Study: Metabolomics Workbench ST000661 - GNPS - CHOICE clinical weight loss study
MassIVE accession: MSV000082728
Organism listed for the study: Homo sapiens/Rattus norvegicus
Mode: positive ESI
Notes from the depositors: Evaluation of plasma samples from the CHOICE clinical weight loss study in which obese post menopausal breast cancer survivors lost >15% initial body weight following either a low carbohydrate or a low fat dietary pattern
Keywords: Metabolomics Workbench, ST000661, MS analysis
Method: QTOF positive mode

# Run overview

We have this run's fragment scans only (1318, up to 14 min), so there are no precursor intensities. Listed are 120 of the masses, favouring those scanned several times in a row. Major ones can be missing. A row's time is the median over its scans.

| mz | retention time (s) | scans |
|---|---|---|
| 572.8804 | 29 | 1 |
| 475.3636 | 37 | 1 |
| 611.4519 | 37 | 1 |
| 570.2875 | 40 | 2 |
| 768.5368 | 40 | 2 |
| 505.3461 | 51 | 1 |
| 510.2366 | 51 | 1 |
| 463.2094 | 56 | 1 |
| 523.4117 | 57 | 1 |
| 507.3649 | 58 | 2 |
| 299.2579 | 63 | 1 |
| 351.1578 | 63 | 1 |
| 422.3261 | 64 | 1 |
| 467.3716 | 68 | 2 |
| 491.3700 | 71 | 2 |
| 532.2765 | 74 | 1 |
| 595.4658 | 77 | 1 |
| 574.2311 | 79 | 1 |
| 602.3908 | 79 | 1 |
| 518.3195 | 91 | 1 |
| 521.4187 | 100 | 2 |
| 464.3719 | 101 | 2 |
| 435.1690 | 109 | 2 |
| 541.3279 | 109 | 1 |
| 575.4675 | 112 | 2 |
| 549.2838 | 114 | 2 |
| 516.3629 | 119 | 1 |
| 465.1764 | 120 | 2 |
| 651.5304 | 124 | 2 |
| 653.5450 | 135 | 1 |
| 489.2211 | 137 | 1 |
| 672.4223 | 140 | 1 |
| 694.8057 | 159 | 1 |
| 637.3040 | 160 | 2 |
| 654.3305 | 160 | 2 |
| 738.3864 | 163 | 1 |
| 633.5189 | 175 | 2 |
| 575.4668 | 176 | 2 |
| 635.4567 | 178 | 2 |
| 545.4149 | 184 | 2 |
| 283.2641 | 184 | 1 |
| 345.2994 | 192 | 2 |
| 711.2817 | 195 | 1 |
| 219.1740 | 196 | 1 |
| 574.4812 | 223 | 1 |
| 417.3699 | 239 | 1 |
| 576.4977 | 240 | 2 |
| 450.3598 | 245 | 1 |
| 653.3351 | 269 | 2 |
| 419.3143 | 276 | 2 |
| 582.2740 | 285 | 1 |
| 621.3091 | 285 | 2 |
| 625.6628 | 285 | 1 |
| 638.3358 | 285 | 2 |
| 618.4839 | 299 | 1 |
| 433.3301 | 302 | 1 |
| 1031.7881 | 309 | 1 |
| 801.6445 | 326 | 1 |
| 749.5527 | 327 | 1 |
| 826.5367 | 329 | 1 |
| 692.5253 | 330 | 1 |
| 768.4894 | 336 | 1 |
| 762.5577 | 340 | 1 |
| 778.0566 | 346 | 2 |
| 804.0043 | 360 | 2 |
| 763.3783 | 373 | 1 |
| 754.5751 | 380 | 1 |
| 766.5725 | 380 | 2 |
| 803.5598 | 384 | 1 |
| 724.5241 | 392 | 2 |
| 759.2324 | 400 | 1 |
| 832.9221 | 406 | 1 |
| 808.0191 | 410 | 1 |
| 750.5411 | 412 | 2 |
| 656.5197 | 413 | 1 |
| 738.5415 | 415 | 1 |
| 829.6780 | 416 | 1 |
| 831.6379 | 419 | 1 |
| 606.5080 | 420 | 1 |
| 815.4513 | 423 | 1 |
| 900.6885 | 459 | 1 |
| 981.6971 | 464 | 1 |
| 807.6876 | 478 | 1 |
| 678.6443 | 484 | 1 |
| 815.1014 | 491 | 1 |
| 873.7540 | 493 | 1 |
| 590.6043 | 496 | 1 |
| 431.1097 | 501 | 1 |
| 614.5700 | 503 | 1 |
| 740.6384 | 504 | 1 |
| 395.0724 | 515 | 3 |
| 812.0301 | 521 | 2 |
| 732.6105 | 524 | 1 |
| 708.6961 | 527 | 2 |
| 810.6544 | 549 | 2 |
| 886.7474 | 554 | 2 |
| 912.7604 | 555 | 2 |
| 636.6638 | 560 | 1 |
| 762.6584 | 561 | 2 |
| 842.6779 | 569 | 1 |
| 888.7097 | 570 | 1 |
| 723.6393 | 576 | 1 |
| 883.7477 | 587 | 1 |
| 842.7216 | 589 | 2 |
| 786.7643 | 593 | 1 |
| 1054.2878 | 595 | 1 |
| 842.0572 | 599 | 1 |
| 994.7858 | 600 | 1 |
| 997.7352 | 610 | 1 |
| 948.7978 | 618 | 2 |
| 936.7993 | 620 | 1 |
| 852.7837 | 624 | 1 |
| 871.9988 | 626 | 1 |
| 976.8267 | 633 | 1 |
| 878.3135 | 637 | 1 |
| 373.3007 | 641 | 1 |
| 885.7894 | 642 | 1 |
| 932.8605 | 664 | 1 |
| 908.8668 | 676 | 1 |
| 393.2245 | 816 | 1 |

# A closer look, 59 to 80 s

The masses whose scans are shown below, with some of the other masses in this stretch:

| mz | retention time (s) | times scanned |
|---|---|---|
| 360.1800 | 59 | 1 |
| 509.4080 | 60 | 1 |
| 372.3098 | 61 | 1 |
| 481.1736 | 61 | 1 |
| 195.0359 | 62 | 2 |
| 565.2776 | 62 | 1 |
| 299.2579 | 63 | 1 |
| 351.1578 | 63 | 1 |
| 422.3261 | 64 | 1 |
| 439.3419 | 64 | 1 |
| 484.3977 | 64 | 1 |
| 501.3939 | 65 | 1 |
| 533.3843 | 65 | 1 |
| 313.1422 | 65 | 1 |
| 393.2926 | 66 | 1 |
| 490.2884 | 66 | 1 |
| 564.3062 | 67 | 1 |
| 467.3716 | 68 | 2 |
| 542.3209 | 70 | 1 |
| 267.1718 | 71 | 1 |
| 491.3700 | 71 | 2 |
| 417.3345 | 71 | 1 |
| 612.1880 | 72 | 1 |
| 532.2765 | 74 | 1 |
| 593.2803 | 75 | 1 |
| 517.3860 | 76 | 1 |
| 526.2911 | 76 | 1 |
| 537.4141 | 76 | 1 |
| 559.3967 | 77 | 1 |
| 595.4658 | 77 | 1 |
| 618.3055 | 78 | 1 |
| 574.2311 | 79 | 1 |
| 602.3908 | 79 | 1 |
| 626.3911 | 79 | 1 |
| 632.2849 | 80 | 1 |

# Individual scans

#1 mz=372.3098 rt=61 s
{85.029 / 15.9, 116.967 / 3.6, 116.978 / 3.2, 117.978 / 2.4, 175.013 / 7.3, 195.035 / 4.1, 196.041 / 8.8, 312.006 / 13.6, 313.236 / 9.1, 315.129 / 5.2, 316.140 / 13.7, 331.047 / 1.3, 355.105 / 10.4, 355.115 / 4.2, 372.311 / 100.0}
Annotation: Best ion formula, uncertain: C21H42NO4+.

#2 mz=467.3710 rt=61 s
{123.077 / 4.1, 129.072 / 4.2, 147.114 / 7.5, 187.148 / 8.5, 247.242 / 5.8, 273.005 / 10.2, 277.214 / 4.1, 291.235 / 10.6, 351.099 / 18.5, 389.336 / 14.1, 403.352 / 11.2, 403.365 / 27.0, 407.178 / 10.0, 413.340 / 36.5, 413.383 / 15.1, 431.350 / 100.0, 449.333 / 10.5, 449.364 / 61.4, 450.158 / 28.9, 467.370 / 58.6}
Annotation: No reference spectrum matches. Formula: undetermined. Neutral losses: H2O to 449.364, 2 H2O to 431.350, 3 H2O to 413.340.

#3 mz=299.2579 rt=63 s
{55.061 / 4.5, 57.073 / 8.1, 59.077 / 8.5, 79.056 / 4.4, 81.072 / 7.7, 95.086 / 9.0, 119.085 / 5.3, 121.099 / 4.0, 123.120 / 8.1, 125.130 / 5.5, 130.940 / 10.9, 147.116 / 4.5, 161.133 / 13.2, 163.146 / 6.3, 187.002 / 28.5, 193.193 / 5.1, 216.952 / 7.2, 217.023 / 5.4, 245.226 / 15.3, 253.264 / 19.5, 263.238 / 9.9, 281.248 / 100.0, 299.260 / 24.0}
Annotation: Likely formula C18H34O3 ([M+H]+, ion C18H35O3+). A better scan would help confirm this. Estimated probability 0.84.
Ranked candidates:
- 10-Oxooctadecanoic acid, CCCCCCCCC(=O)CCCCCCCCC(=O)O as [M+H]+ 6%
- 12-Oxooctadecanoic acid, CCCCCCC(=O)CCCCCCCCCCC(=O)O as [M+H]+ 3%
- 9,10-Dihydroxystearic acid, CCCCCCCCC(O)C(O)CCCCCCCC(=O)O as [M+H-H2O]+ 3%
- not listed 88%
Fragment ions:
- 95.086 = C7H11+
- 119.085 = C9H11+
- 161.133 = C12H17+
- 245.226 = C18H29+ (3 H2O lost)
- 263.238 = C18H31O+ (2 H2O lost)
- 281.248 = C18H33O2+ (H2O lost)
- 299.260 = precursor

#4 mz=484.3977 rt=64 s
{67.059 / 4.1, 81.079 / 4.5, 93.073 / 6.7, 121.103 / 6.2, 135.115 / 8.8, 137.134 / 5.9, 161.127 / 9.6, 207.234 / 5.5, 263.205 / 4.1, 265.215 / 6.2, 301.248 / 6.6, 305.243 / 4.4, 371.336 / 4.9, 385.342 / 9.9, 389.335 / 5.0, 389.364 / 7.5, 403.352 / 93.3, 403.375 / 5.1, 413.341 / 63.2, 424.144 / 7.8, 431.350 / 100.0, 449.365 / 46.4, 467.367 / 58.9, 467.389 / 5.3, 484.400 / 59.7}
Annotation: Best ion formula, uncertain: C28H54NO5+. Another ion of the same compound would help confirm this.

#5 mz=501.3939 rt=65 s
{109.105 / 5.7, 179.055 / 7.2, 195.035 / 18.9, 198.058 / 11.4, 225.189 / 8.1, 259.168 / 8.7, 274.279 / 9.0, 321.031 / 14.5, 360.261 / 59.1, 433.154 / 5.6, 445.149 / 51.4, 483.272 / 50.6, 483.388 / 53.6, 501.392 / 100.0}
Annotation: Best ion formula, uncertain: C32H53O4+. A better scan would help confirm this.

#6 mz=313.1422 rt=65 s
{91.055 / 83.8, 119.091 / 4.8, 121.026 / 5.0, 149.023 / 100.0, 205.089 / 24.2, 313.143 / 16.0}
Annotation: Composition C19H21O4+; not identified further. A better scan would help confirm this.

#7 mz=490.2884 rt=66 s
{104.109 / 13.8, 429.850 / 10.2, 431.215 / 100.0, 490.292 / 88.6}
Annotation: Composition C22H46NNaO7P+; not identified further. A better scan would help confirm this.

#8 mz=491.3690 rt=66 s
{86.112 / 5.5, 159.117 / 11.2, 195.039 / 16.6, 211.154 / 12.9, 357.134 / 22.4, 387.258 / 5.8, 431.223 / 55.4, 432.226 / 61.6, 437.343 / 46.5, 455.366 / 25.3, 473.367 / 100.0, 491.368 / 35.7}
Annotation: Best ion formula, uncertain: C30H51O5+. A better scan would help confirm this.

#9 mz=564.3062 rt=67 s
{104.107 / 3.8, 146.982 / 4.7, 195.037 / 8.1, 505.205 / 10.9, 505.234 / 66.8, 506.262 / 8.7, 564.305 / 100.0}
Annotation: Best ion formula, uncertain: C28H48NNaO7P+. A better scan would help confirm this. Estimated probability 0.58.
Fragment ions:
- 104.107 = C5H14NO+
- 146.982 = C2H5NaO4P+
- 505.234 = C25H39NaO7P+ (C3H9N lost)
- 564.305 = precursor

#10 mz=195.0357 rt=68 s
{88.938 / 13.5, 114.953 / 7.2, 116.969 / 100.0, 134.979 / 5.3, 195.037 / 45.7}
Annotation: Likely inorganic or metal-containing ion. Estimated probability 0.80.

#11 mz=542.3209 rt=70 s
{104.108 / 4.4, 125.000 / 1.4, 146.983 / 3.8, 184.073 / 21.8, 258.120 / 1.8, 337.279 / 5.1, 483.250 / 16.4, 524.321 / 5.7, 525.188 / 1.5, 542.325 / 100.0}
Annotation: Best ion formula, uncertain: C28H49NO7P+. Estimated probability 0.57. Class: Glycerophospholipids.
Fragment ions:
- 104.108 = C5H14NO+
- 125.000 = C2H6O4P+
- 184.073 = C5H15NO4P+
- 337.279 = C24H35N+•
- 483.250 = C25H40O7P+ (C3H9N lost)
- 542.325 = precursor

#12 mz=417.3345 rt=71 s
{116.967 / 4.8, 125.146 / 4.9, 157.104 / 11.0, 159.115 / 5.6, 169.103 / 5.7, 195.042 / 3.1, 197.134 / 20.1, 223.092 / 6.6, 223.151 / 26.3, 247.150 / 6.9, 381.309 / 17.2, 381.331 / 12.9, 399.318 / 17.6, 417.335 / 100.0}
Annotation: Best ion formula, uncertain: C27H45O3+. A better scan would help confirm this.

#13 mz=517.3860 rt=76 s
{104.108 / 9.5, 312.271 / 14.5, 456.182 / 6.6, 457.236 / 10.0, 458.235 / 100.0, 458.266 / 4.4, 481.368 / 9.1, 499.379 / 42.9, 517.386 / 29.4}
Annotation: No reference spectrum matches. Formula: undetermined. Neutral losses: H2O to 499.379. Fragments with one fitting formula: 104.108 C5H14NO+.

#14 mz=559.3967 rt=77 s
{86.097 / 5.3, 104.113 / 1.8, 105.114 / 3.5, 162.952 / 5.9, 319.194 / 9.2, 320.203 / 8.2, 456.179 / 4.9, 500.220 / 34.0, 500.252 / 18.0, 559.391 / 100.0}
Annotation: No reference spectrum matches. Formula: undetermined. Fragments with one fitting formula: 105.114 C3H13N4+, 86.097 C5H12N+.

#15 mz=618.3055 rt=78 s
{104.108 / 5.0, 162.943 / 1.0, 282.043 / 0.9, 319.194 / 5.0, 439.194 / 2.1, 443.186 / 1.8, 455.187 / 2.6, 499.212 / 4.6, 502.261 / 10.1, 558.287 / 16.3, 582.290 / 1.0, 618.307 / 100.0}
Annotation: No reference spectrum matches. Formula: undetermined. Neutral losses: C2H4O2 to 558.287. Fragments with one fitting formula: 104.108 C5H14NO+.

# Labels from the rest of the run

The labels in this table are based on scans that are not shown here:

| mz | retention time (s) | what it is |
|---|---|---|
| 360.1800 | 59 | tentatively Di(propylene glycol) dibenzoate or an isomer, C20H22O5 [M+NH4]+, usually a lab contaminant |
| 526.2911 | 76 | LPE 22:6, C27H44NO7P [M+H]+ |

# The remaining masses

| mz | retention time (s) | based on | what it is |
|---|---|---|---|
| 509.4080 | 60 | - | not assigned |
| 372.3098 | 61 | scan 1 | tentatively C21H42NO4+ |
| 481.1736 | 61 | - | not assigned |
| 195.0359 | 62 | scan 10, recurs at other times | probably an inorganic or metal-containing ion (perhaps background, or a peak's tail) |
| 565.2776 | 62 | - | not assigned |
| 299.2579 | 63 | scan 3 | probably C18H34O3 [M+H]+ |
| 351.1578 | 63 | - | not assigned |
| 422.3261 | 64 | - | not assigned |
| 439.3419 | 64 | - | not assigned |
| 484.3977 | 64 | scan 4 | tentatively C28H54NO5+ |
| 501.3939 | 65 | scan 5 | tentatively C32H53O4+ |
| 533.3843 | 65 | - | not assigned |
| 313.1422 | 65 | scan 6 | probably C19H21O4+ |
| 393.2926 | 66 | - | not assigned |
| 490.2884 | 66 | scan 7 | probably C22H46NNaO7P+ |
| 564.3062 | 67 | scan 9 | tentatively C28H48NNaO7P+ |
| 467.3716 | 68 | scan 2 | not assigned |
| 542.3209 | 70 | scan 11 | tentatively C28H49NO7P+ |
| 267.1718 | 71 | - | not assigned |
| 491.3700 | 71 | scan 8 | tentatively C30H51O5+ |
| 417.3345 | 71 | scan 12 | tentatively C27H45O3+ |
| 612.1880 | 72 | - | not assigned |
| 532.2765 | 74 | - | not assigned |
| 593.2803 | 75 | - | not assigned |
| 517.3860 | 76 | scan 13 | not assigned |
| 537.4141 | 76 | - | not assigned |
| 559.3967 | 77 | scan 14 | not assigned |
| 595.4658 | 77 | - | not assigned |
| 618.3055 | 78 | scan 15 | not assigned |
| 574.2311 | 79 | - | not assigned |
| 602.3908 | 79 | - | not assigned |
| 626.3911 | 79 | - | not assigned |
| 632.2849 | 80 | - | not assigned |